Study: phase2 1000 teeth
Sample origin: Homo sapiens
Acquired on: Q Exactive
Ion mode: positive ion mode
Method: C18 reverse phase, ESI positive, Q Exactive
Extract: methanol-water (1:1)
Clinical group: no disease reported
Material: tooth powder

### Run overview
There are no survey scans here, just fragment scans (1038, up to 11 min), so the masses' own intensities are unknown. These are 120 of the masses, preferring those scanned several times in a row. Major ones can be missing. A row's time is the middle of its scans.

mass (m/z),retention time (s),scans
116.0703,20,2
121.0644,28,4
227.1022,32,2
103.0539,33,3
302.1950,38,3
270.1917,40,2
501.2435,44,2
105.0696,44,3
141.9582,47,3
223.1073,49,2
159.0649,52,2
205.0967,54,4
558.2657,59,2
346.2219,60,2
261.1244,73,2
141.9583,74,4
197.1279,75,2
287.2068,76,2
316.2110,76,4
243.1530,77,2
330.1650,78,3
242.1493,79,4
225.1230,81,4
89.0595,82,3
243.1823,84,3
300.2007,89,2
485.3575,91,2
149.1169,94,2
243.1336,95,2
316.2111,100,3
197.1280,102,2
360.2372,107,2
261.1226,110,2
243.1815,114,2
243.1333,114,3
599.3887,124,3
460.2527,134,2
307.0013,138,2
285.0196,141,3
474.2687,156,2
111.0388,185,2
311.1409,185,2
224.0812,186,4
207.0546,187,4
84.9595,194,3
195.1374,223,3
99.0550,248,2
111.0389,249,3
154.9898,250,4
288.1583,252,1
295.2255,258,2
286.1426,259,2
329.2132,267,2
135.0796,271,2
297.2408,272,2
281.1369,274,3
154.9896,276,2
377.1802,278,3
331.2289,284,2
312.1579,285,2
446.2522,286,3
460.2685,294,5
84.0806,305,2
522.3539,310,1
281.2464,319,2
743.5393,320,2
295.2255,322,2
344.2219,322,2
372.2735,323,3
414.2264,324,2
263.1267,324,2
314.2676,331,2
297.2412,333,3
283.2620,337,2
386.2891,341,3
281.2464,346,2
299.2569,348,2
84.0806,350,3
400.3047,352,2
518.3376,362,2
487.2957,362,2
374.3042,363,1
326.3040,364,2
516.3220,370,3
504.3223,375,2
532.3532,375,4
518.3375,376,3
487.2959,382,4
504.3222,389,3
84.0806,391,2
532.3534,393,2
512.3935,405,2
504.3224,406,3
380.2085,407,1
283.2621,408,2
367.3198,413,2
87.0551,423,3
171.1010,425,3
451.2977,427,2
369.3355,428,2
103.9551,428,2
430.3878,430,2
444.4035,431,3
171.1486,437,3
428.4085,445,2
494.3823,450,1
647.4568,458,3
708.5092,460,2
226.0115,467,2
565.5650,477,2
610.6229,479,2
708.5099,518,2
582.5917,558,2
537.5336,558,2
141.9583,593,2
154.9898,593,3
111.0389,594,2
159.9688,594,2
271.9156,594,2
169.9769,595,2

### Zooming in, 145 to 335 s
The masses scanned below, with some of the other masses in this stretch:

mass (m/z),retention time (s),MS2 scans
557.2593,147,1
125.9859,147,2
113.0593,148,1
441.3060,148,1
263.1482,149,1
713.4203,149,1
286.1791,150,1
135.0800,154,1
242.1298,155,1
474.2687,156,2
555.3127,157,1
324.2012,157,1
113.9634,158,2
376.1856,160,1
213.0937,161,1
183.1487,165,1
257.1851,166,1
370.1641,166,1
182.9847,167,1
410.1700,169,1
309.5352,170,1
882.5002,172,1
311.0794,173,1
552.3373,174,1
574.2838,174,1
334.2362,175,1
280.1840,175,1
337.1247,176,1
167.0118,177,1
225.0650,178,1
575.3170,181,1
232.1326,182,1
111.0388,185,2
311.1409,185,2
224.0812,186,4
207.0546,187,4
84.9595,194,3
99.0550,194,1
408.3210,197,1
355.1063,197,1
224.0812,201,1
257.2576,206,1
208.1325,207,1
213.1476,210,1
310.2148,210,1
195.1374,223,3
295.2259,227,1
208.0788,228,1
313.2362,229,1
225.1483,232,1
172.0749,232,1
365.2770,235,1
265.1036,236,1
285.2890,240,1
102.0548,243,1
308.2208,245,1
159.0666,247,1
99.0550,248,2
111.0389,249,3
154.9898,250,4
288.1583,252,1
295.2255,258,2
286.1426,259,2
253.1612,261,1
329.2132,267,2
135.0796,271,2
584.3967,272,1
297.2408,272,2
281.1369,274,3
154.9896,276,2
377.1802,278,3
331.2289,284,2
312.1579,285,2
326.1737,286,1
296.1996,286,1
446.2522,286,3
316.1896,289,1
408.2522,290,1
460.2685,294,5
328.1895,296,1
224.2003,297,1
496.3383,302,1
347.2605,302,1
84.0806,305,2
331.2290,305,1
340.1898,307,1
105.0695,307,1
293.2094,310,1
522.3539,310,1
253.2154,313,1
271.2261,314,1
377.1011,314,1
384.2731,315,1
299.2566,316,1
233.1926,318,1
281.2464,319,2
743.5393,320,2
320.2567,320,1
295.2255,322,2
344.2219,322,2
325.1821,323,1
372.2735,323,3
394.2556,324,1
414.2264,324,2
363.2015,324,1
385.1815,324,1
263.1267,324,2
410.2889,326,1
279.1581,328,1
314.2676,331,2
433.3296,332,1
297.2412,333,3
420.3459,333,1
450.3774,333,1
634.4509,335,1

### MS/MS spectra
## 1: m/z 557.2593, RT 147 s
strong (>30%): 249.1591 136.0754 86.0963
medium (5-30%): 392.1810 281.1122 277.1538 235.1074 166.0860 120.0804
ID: C28H37N4O8+; most likely C28H36N4O8 as [M+H]+. No structure assigned. Estimated probability 0.99.
Peak assignments: 86.0963 C5H12N+ | 120.0804 C8H10N+ | 136.0754 C8H10NO+ | 166.0860 C9H12NO2+ | 235.1074 C12H15N2O3+ | 249.1591 C14H21N2O2+ | 277.1538 C15H21N2O3+ | 281.1122 C13H17N2O5+ | 392.1810 C19H26N3O6+ (C9H11NO2 lost)
Candidates for C28H36N4O8 [M+H]+, with the chance of each: 0.13 CC(C)CC(NC(=O)C(N)Cc1ccc(O)cc1)C(=O)NC(CC(=O)O)C(=O)NC(Cc1ccccc1)C(=O)O (in silico) | 0.03 CCC(C)C(NC(=O)C(N)Cc1ccc(O)cc1)C(=O)NC(CC(=O)O)C(=O)NC(Cc1ccccc1)C(=O)O (in silico) | 0.84 other

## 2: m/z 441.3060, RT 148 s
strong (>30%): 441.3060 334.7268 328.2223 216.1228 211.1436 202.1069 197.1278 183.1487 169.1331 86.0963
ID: C22H41N4O5+; most likely C22H40N4O5 as [M+H]+. No structure assigned. Estimated probability 0.97.
Peak assignments: 86.0963 C5H12N+ | 169.1331 C9H17N2O+ | 183.1487 C10H19N2O+ | 197.1278 C10H17N2O2+ | 202.1069 C9H16NO4+ | 211.1436 C11H19N2O2+ | 216.1228 C10H18NO4+ | 328.2223 C16H30N3O4+ (C6H11NO lost) | 441.3060 C22H41N4O5+ (precursor)

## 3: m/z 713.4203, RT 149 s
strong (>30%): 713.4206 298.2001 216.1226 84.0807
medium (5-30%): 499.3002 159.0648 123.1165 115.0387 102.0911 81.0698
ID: Best ion formula, uncertain: C36H61N2O12+. Estimated probability 0.67.
Peak assignments: 81.0698 C6H9+ | 84.0807 C5H10N+ | 102.0911 C5H12NO+ | 115.0387 C5H7O3+ | 123.1165 C9H15+ | 159.0648 C7H11O4+ | 216.1226 C10H18NO4+ | 298.2001 C16H28NO4+ | 499.3002 C25H43N2O8+ | 713.4206 C36H61N2O12+ (precursor)

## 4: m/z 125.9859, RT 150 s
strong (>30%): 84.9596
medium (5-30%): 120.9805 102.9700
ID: Likely calcium adduct ion: CaC3H4NO2+. Estimated probability 0.65.

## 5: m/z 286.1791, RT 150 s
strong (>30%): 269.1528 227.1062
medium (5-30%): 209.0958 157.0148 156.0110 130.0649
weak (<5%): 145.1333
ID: The ion is C18H24NO2+. Estimated probability 0.99.
Peak assignments: 130.0649 C9H8N+ (C9H16O2 lost) | 209.0958 C15H13O+ | 227.1062 C15H15O2+ (C3H9N lost) | 269.1528 C18H21O2+ (NH3 lost)

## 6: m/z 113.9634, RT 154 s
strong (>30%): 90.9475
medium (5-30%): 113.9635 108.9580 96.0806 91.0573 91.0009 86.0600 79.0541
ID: No formula scored well. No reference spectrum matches.

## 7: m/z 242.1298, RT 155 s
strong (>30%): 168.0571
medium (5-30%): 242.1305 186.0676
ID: threo-Dihydrobupropion, CC(NC(C)(C)C)C(O)c1cccc(Cl)c1; C13H20ClNO, [M+H]+. No standard was run. Estimated probability 0.93. Likely class: Benzene and substituted derivatives.
Peak assignments: 168.0571 C9H11ClN+ (C4H10O lost) | 186.0676 C9H13ClNO+ (piece *NC(C)C(O)c1cccc(Cl)c1) | 242.1305 C13H21ClNO+ (precursor)
Candidates for C13H20ClNO [M+H]+, with the chance of each: 0.93 threo-Dihydrobupropion, CC(NC(C)(C)C)C(O)c1cccc(Cl)c1 | 0.07 other

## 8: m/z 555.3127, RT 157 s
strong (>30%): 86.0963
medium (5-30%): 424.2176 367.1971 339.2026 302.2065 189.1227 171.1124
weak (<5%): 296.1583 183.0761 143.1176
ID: C25H43N6O8+; most likely C25H42N6O8 as [M+H]+. No structure assigned. Estimated probability 0.74.
Peak assignments: 86.0963 C5H12N+ | 143.1176 C7H15N2O+ | 171.1124 C8H15N2O2+ | 183.0761 C8H11N2O3+ | 189.1227 C8H17N2O3+ | 302.2065 C14H28N3O4+ | 339.2026 C16H27N4O4+ | 367.1971 C17H27N4O5+ (C8H16N2O3 lost) | 424.2176 C19H30N5O6+ (C6H13NO2 lost)

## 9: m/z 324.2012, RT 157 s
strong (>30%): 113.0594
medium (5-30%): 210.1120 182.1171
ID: Small ions: 113.0594 C6H9O2+. Formula candidates: C14H30NO7+ 0.28. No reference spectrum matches.

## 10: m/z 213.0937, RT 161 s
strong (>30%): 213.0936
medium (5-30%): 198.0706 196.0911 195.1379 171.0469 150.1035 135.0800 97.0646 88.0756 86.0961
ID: Mass differences fit C3H6 to 171.0469. Small ions: 135.0800 C9H11O+, 97.0646 C6H9O+, 88.0756 C4H10NO+. No formula scored well. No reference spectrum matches.

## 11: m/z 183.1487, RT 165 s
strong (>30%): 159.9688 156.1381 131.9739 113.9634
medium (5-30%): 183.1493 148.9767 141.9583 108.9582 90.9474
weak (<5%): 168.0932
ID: The ion is C10H19N2O+. A better scan would help confirm this. Some main peaks are unassigned, so the spectrum may be mixed.

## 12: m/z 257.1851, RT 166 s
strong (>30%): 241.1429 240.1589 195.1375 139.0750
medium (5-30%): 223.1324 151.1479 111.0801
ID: C13H25N2O3+; most likely C13H21NO3 as [M+NH4]+. No structure assigned. Estimated probability 0.83.
Peak assignments: 111.0801 C7H11O+ (C6H14N2O2 lost) | 139.0750 C8H11O2+ (C5H14N2O lost) | 151.1479 C11H19+ (C2H6N2O3 lost) | 195.1375 C12H19O2+ (CH6N2O lost) | 240.1589 C13H22NO3+ (NH3 lost)

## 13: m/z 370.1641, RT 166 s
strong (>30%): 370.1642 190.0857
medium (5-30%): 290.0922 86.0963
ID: C21H24NO5+; most likely C21H23NO5 as [M+H]+. No structure assigned. Estimated probability 0.90.
Peak assignments: 86.0963 C5H12N+ | 190.0857 C11H12NO2+ (C10H12O3 lost) | 370.1642 C21H24NO5+ (precursor)
Candidates for C21H23NO5 [M+H]+, with the chance of each: 0.15 Canadaline, COc1ccc(CC2c3cc4c(cc3CCN2C)OCO4)c(C=O)c1OC | 0.06 Allocryptopine, COc1ccc2c(c1OC)CN(C)CCc1cc3c(cc1C(=O)C2)OCO3 | 0.04 COc1ccc2c(c1OC)COC2C1c2cc3c(cc2CCN1C)OCO3 (in silico) | 0.75 other

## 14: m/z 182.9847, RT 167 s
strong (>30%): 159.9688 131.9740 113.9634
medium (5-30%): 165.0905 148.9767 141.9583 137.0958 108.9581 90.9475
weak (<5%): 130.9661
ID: Reads as inorganic or metal-containing ion. Estimated probability 0.80.

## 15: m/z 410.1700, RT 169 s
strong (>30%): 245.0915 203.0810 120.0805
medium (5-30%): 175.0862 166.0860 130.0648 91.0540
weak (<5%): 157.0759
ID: C22H24N3O5+; most likely C22H23N3O5 as [M+H]+. No structure assigned. Estimated probability 0.81.
Peak assignments: 91.0540 C7H7+ | 120.0805 C8H10N+ | 130.0648 C9H8N+ | 157.0759 C10H9N2+ | 166.0860 C9H12NO2+ | 175.0862 C10H11N2O+ | 203.0810 C11H11N2O2+ | 245.0915 C13H13N2O3+ (C9H11NO2 lost)
Candidates for C22H23N3O5 [M+H]+, with the chance of each: 0.17 O=C(CC1NC(=O)C(Cc2ccccc2)NC1=O)NC(Cc1ccccc1)C(=O)O (in silico) | 0.83 other

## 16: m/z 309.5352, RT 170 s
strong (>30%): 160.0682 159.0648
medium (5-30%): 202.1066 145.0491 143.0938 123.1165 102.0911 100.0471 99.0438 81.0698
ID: Small ions: 102.0911 C5H12NO+, 99.0438 C5H7O2+, 81.0698 C6H9+. No formula scored well. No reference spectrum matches.

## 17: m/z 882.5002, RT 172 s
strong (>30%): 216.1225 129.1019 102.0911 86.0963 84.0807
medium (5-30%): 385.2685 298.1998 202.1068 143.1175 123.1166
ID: Small ions: 143.1175 C7H15N2O+, 129.1019 C6H13N2O+, 123.1166 C9H15+, 102.0911 C5H12NO+, 86.0963 C5H12N+, 84.0807 C5H10N+. No formula scored well. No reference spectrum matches.

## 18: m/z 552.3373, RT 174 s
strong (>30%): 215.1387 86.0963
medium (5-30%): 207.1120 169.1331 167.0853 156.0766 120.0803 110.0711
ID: Best ion formula, uncertain: C27H46N5O7+. Estimated probability 0.51.
Peak assignments: 86.0963 C5H12N+ | 110.0711 C5H8N3+ | 120.0803 C8H10N+ | 156.0766 C6H10N3O2+ | 167.0853 C13H11+ | 169.1331 C9H17N2O+ | 207.1120 C11H15N2O2+ | 215.1387 C10H19N2O3+

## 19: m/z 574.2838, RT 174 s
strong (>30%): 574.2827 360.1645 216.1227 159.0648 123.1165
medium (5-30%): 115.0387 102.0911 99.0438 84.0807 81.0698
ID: Best ion formula, uncertain: C27H44NO12+. Estimated probability 0.78.
Peak assignments: 81.0698 C6H9+ | 84.0807 C5H10N+ | 99.0438 C5H7O2+ | 102.0911 C5H12NO+ | 115.0387 C5H7O3+ | 123.1165 C9H15+ | 159.0648 C7H11O4+ | 216.1227 C10H18NO4+ | 360.1645 C16H26NO8+ | 574.2827 C27H44NO12+ (precursor)

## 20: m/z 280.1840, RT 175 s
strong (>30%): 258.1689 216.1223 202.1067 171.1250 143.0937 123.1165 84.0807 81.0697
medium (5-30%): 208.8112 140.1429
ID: Small ions: 140.1429 C9H18N+, 123.1165 C9H15+, 84.0807 C5H10N+, 81.0697 C6H9+. No formula scored well. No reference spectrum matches.

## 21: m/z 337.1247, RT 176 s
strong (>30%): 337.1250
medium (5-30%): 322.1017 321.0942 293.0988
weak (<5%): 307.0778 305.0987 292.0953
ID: Best ion formula, uncertain: C15H22NaO7+. Another ion of the same compound would help confirm this. Estimated probability 0.74.
Peak assignments: 293.0988 C13H18NaO6+ (C2H4O lost) | 305.0987 C14H18NaO6+ (CH4O lost) | 307.0778 C13H16NaO7+ (C2H6 lost) | 321.0942 C14H18NaO7+ (CH4 lost) | 322.1017 C14H19NaO7+• | 337.1250 C15H22NaO7+ (precursor)

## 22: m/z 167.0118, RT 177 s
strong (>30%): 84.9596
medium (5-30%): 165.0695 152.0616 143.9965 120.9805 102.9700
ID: Reads as inorganic or metal-containing ion. Estimated probability 0.80.

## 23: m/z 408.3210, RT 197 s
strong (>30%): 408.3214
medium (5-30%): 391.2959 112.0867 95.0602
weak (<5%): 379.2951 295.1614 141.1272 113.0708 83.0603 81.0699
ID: C23H42N3O3+; most likely C23H41N3O3 as [M+H]+. No structure assigned. Estimated probability 0.82. Likely class: Fatty Acyls.
Peak assignments: 81.0699 C6H9+ | 83.0603 C4H7N2+ | 95.0602 C5H7N2+ | 112.0867 C5H10N3+ | 113.0708 C5H9N2O+ | 141.1272 C9H17O+ | 379.2951 C22H39N2O3+ (CH3N lost) | 391.2959 C23H39N2O3+ (NH3 lost) | 408.3214 C23H42N3O3+ (precursor)
Candidates for C23H41N3O3 [M+H]+, with the chance of each: 0.11 O=C(O)CCCCCCCCCCCCCCCCC(=O)NCCc1cnc[nH]1 (in silico) | 0.09 CCCCCCCCCCCCCCCCC(=O)NC(Cc1ncc[nH]1)C(=O)O | 0.03 2-(heptadecanoylamino)-3-(1H-imidazol-5-yl)propanoic acid, CCCCCCCCCCCCCCCCC(=O)NC(Cc1cnc[nH]1)C(=O)O (in silico) | 0.77 other

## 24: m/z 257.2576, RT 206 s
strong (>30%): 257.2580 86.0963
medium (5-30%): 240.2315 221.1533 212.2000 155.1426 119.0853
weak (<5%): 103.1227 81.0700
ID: C15H32N2O, [M+H]+: CCCCCCCCCC(=O)NCCCCCN or an isomer (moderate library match).
Peak assignments: 81.0700 C6H9+ | 86.0963 C5H12N+ (C10H21NO lost) | 103.1227 C5H15N2+ (C10H18O lost) | 155.1426 C10H19O+ (C5H14N2 lost) | 240.2315 C15H30NO+ (NH3 lost) | 257.2580 C15H33N2O+ (precursor)

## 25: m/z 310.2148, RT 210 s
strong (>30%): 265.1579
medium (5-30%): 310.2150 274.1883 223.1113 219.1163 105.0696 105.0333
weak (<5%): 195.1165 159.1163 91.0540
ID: The ion is C21H28NO+. Estimated probability 1.00. Likely class: Benzene and substituted derivatives.
Peak assignments: 91.0540 C7H7+ | 105.0333 C7H5O+ | 105.0696 C8H9+ | 159.1163 C12H15+ (C9H13NO lost) | 195.1165 C15H15+ (C6H13NO lost) | 223.1113 C16H15O+ (C5H13N lost) | 265.1579 C19H21O+ (C2H7N lost) | 310.2150 C21H28NO+ (precursor)

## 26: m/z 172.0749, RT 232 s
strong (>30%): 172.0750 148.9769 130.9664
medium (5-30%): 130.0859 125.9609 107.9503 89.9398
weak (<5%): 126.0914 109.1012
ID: Best ion formula, uncertain: C11H10NO+. Another ion of the same compound would help confirm this. Some main peaks are unassigned, so the spectrum may be mixed.

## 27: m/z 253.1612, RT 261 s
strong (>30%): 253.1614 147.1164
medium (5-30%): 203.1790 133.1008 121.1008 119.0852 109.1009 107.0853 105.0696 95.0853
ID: Best ion formula, uncertain: C15H25OS+. Estimated probability 0.58.
Peak assignments: 95.0853 C7H11+ (C8H14OS lost) | 105.0696 C8H9+ (C7H16OS lost) | 107.0853 C8H11+ (C7H14OS lost) | 109.1009 C8H13+ (C7H12OS lost) | 119.0852 C9H11+ (C6H14OS lost) | 121.1008 C9H13+ (C6H12OS lost) | 133.1008 C10H13+ (C5H12OS lost) | 147.1164 C11H15+ (C4H10OS lost) | 203.1790 C15H23+ (H2OS lost) | 253.1614 C15H25OS+ (precursor)

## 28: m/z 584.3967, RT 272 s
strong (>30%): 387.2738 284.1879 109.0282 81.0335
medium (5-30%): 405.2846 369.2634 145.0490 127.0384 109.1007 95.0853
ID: Small ions: 109.1007 C8H13+, 109.0282 C6H5O2+, 95.0853 C7H11+, 81.0335 C5H5O+. No formula scored well. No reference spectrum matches.

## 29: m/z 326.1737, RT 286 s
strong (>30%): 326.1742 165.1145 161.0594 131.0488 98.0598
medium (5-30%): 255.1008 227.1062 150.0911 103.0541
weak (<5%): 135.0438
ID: The ion is C20H24NO3+. Estimated probability 1.00.
Peak assignments: 98.0598 C5H8NO+ | 103.0541 C8H7+ | 131.0488 C9H7O+ (C11H17NO2 lost) | 135.0438 C8H7O2+ (C12H17NO lost) | 150.0911 C9H12NO+ (C11H12O2 lost) | 161.0594 C10H9O2+ (C10H15NO lost) | 165.1145 C10H15NO+• | 227.1062 C15H15O2+ (C5H9NO lost) | 255.1008 C16H15O3+ (C4H9N lost) | 326.1742 C20H24NO3+ (precursor)

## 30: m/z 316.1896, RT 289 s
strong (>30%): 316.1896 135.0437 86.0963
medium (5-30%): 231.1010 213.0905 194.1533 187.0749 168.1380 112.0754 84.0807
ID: Tentative: piperettine (C19H25NO3, [M+H]+), C1CCCCN1C(=O)CCCCC=Cc1ccc2c(c1)OCO2, or a close isomer.
Peak assignments: 84.0807 C5H10N+ | 86.0963 C5H12N+ | 112.0754 C6H10NO+ | 135.0437 C8H7O2+ (C11H19NO lost) | 187.0749 C12H11O2+ (C7H15NO lost) | 194.1533 C12H20NO+ (C7H6O2 lost) | 213.0905 C14H13O2+ (C5H13NO lost) | 231.1010 C14H15O3+ (C5H11N lost) | 316.1896 C19H26NO3+ (precursor)

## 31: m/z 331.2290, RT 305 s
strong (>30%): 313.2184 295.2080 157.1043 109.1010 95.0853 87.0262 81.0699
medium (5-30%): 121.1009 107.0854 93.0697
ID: Ion C18H35O3S+; neutral C18H34O3S, RDBE 2; structure open.
Peak assignments: 81.0699 C6H9+ | 87.0262 C4H7S+ | 93.0697 C7H9+ | 95.0853 C7H11+ | 107.0854 C8H11+ | 109.1010 C8H13+ | 121.1009 C9H13+ | 157.1043 C9H17S+ (C9H18O3 lost) | 295.2080 C18H31OS+ (2 H2O lost) | 313.2184 C18H33O2S+ (H2O lost)

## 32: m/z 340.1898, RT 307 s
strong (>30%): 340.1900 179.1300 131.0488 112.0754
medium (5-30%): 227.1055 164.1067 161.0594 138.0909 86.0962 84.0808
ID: The ion is C21H26NO3+. Estimated probability 0.99. Likely class: Benzodioxoles.
Peak assignments: 84.0808 C5H10N+ | 86.0962 C5H12N+ | 112.0754 C6H10NO+ | 131.0488 C9H7O+ | 138.0909 C8H12NO+ | 161.0594 C10H9O2+ (C11H17NO lost) | 164.1067 C10H14NO+ (C11H12O2 lost) | 179.1300 C11H17NO+• | 227.1055 C15H15O2+ (C6H11NO lost) | 340.1900 C21H26NO3+ (precursor)

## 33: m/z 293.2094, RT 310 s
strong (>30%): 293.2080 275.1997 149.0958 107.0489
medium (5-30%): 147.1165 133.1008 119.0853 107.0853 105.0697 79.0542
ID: [M+H-2H2O]+ of FA 18:2;O3, C18H32O5; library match, given at the level the spectrum supports.
Peak assignments: 79.0542 C6H7+ | 105.0697 C8H9+ (C10H20O3 lost) | 107.0489 C7H7O+ (C11H22O2 lost) | 107.0853 C8H11+ (C10H18O3 lost) | 119.0853 C9H11+ (C9H18O3 lost) | 133.1008 C10H13+ (C8H16O3 lost) | 147.1165 C11H15+ (C7H14O3 lost) | 149.0958 C10H13O+ (C8H16O2 lost) | 275.1997 C18H27O2+ (H2O lost) | 293.2080 C18H29O3+ (precursor)

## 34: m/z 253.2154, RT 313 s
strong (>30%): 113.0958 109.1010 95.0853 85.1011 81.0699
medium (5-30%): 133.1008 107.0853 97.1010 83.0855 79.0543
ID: The ion is C16H29O2+. Estimated probability 1.00. Likely class: Fatty Acyls.
Peak assignments: 79.0543 C6H7+ (C10H22O2 lost) | 81.0699 C6H9+ (C10H20O2 lost) | 83.0855 C6H11+ (C10H18O2 lost) | 85.1011 C6H13+ (C10H16O2 lost) | 95.0853 C7H11+ (C9H18O2 lost) | 97.1010 C7H13+ (C9H16O2 lost) | 107.0853 C8H11+ (C8H18O2 lost) | 109.1010 C8H13+ (C8H16O2 lost) | 113.0958 C7H13O+ (C9H16O lost) | 133.1008 C10H13+

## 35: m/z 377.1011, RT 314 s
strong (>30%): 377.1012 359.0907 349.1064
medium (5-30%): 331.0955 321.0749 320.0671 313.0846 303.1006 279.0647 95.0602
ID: The ion is C22H17O6+. Estimated probability 1.00.
Peak assignments: 279.0647 C17H11O4+ (C5H6O2 lost) | 303.1006 C20H15O3+ (C2H2O3 lost) | 313.0846 C21H13O3+ (CH2O2 + H2O lost) | 320.0671 C19H12O5+• | 321.0749 C19H13O5+ (C3H4O lost) | 331.0955 C21H15O4+ (CH2O2 lost) | 349.1064 C21H17O5+ (CO lost) | 359.0907 C22H15O5+ (H2O lost) | 377.1012 C22H17O6+ (precursor)

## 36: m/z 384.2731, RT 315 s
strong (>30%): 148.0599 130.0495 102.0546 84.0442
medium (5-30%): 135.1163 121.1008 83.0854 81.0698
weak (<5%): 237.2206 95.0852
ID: [M+H]+ of FA 16:1 amide of glutamic acid, C21H37NO5; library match, given at the level the spectrum supports. The chain is known only by its carbons and double bonds.
Peak assignments: 81.0698 C6H9+ | 83.0854 C6H11+ | 84.0442 C4H6NO+ | 95.0852 C7H11+ | 102.0546 C4H8NO2+ | 121.1008 C9H13+ | 130.0495 C5H8NO3+ | 135.1163 C10H15+ | 148.0599 C5H10NO4+ | 237.2206 C16H29O+ (C5H9NO4 lost)

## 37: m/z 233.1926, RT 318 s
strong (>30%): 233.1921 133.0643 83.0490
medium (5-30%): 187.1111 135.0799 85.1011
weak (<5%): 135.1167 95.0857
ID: Small ions: 85.1011 C6H13+. No formula scored well. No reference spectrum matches.

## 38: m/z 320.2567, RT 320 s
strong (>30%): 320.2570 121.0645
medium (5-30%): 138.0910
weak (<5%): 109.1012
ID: [M+H]+ of C20H33NO2; probably N-[2-(4-hydroxyphenyl)ethyl]dodecanamide, CCCCCCCCCCCC(=O)NCCc1ccc(O)cc1 or a near isomer. Estimated probability 0.77.
Peak assignments: 109.1012 C8H13+ | 121.0645 C8H9O+ (C12H25NO lost) | 138.0910 C8H12NO+ (C12H22O lost) | 320.2570 C20H34NO2+ (precursor)
Candidates for C20H33NO2 [M+H]+, with the chance of each: 0.34 N-[2-(4-hydroxyphenyl)ethyl]dodecanamide, CCCCCCCCCCCC(=O)NCCc1ccc(O)cc1 | 0.66 other

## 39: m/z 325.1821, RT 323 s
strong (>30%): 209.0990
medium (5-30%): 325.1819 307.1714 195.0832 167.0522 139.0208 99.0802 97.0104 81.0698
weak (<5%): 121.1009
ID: The ion is C18H29O3S+. Estimated probability 0.93.
Peak assignments: 81.0698 C6H9+ | 97.0104 C5H5S+ | 99.0802 C6H11O+ | 121.1009 C9H13+ | 139.0208 C7H7OS+ (C11H22O2 lost) | 167.0522 C9H11OS+ (C9H18O2 lost) | 195.0832 C11H15OS+ (C7H14O2 lost) | 209.0990 C12H17OS+ (C6H12O2 lost) | 307.1714 C18H27O2S+ (H2O lost) | 325.1819 C18H29O3S+ (precursor)

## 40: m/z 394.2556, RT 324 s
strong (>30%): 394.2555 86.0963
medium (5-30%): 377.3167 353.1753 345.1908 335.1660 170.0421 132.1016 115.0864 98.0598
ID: Small ions: 132.1016 C6H14NO2+, 115.0864 C5H11N2O+, 98.0598 C5H8NO+, 86.0963 C5H12N+. No formula scored well. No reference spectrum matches.

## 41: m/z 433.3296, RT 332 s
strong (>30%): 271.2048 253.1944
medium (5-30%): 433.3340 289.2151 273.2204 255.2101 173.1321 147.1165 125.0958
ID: C27H45O4+; most likely C27H44O4 as [M+H]+. No structure assigned. Estimated probability 0.98. Likely class: Prenol lipids.
Peak assignments: 125.0958 C8H13O+ | 147.1165 C11H15+ | 173.1321 C13H17+ | 255.2101 C19H27+ (C8H18O4 lost) | 271.2048 C19H27O+ (C8H18O3 lost) | 273.2204 C19H29O+ (C8H16O3 lost) | 289.2151 C19H29O2+ (C8H16O2 lost) | 433.3340 C27H45O4+ (precursor)
Candidates for C27H44O4 [M+H]+, with the chance of each: 0.35 Gitogenin, CC1CCC2(OC1)OC1CC3C4CCC5CC(O)C(O)CC5(C)C4CCC3(C)C1C2C | 0.08 CC1CCC2(OC1)OC1CC3C4CCC5C(O)C(O)CCC5(C)C4CCC3(C)C1C2C | 0.07 5beta-spirostan-1beta,3alpha-diol, CC1CCC2(OC1)OC1CC3C4CCC5CC(O)CC(O)C5(C)C4CCC3(C)C1C2C | 0.06 Rockogenin, CC1CCC2(OC1)OC1CC3C4CCC5CC(O)CCC5(C)C4CC(O)C3(C)C1C2C | 0.05 Chlorogenin, CC1CCC2(OC1)OC1CC3C4CC(O)C5CC(O)CCC5(C)C4CCC3(C)C1C2C | 0.39 other

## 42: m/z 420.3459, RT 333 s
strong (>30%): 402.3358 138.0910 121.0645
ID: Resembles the [M+H]+ spectrum of 3-hydroxyhexadecanoyl tyramine (CCCCCCCCCCCCCC(O)CC(=O)NCCc1ccc(O)cc1, m/z 392.3159); the precursor differs by +C2H4. (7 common, 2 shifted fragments) That gives C26H45NO3 ([M+H]+). Reads as C2H4 more (chain two carbons longer, or two methyls).
Peak assignments: 121.0645 C8H9O+ | 138.0910 C8H12NO+ | 402.3358 C26H44NO2+ (H2O lost)

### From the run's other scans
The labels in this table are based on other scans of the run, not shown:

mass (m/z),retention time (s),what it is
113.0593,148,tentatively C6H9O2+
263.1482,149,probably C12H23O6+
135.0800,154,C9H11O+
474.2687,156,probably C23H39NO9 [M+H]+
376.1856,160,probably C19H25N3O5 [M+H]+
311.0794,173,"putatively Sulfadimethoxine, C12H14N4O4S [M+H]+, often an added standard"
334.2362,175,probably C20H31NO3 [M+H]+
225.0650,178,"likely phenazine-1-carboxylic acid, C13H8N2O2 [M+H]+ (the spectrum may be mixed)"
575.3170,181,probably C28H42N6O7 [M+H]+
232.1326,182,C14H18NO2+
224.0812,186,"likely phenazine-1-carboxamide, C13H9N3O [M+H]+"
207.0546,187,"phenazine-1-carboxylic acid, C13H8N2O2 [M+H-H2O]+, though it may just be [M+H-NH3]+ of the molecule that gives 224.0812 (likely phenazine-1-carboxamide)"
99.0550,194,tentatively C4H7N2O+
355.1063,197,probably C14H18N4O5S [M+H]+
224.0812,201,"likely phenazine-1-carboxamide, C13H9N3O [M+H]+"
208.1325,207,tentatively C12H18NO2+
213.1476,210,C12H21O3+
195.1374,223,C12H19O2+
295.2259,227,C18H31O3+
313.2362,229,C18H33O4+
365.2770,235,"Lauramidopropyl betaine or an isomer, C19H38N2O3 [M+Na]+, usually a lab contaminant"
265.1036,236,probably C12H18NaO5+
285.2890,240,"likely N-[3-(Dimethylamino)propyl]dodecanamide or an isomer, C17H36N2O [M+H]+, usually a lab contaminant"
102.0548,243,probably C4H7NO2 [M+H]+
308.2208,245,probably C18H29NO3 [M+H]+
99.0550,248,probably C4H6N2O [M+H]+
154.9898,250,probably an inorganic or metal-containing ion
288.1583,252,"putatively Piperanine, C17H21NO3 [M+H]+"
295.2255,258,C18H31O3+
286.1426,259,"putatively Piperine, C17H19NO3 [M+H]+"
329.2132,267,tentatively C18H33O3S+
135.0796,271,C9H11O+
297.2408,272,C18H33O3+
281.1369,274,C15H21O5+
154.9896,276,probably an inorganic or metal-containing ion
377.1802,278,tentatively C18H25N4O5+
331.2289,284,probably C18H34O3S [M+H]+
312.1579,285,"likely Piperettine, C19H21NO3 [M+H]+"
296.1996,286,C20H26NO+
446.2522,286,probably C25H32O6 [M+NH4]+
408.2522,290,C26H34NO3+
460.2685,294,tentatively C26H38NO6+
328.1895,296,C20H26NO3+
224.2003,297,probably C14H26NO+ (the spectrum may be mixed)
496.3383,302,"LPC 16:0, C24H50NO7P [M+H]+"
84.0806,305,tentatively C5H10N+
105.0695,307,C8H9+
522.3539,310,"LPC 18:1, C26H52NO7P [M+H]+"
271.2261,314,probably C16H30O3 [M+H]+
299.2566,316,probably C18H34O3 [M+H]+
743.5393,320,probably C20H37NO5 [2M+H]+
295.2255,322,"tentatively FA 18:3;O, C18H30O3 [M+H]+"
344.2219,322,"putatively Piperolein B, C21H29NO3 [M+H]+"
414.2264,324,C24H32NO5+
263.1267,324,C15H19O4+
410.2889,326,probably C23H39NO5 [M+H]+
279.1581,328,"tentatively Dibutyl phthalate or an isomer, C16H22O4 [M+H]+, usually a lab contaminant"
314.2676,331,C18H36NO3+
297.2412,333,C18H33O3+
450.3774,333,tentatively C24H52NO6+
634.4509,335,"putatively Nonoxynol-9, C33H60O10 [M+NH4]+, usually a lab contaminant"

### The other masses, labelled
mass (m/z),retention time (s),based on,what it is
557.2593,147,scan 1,probably C28H36N4O8 [M+H]+
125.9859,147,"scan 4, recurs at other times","probably a calcium adduct ion (perhaps background, or a peak's tail)"
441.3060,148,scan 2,probably C22H40N4O5 [M+H]+
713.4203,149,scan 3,tentatively C36H61N2O12+
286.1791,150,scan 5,C18H24NO2+
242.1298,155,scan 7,"threo-Dihydrobupropion, C13H20ClNO [M+H]+"
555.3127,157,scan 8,probably C25H42N6O8 [M+H]+
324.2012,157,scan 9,no label
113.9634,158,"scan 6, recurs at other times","no label (perhaps background, or a peak's tail)"
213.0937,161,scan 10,no label
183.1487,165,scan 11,probably C10H19N2O+ (the spectrum may be mixed)
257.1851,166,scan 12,probably C13H21NO3 [M+NH4]+
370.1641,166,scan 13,probably C21H23NO5 [M+H]+
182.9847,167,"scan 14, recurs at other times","probably an inorganic or metal-containing ion (perhaps background, or a peak's tail)"
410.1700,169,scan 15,probably C22H23N3O5 [M+H]+
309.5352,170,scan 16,no label
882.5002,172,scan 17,no label
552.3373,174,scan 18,tentatively C27H46N5O7+
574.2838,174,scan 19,tentatively C27H44NO12+
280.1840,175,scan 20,no label
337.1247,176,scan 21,tentatively C15H22NaO7+
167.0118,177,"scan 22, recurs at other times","probably an inorganic or metal-containing ion (perhaps background, or a peak's tail)"
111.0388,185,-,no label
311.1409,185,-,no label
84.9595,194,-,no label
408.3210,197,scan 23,probably C23H41N3O3 [M+H]+
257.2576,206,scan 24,"tentatively CCCCCCCCCC(=O)NCCCCCN or an isomer, C15H32N2O [M+H]+"
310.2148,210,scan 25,C21H28NO+
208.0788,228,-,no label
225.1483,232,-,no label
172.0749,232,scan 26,tentatively C11H10NO+ (the spectrum may be mixed)
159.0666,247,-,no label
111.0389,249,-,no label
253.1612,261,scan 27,tentatively C15H25OS+
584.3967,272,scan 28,no label
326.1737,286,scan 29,C20H24NO3+
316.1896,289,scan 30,"tentatively piperettine or an isomer, C19H25NO3 [M+H]+"
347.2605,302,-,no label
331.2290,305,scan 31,C18H35O3S+
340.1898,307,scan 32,C21H26NO3+
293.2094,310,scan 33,"putatively FA 18:2;O3, C18H32O5 [M+H-2H2O]+"
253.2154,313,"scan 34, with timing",probably [M+H-H2O]+ of the molecule that gives 271.2261 (C16H30O3)
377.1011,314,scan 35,C22H17O6+
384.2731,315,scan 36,"putatively FA 16:1 amide of glutamic acid, C21H37NO5 [M+H]+"
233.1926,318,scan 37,no label
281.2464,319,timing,probably [M+H-H2O]+ of the molecule that gives 299.2566 (C18H34O3)
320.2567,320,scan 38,"likely N-[2-(4-hydroxyphenyl)ethyl]dodecanamide or an isomer, C20H33NO2 [M+H]+"
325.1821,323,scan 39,C18H29O3S+
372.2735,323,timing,probably [M+H]+ of the molecule that gives 743.5393 (C20H37NO5)
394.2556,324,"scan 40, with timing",probably [M+Na]+ of the molecule that gives 743.5393 (C20H37NO5)
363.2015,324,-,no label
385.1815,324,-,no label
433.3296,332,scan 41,probably C27H44O4 [M+H]+
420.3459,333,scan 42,probably C26H45NO3 [M+H]+

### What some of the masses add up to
- At 314 s, 2 masses probably come from one molecule, C16H30O3: 271.2261 [M+H]+ and 253.2154 [M+H-H2O]+.
- At 316 s, 2 masses probably come from one molecule, C18H34O3: 299.2566 [M+H]+ and 281.2464 [M+H-H2O]+.
- At 320 s, 3 masses probably come from one molecule, C20H37NO5: 743.5393 [2M+H]+, 372.2735 [M+H]+ and 394.2556 [M+Na]+.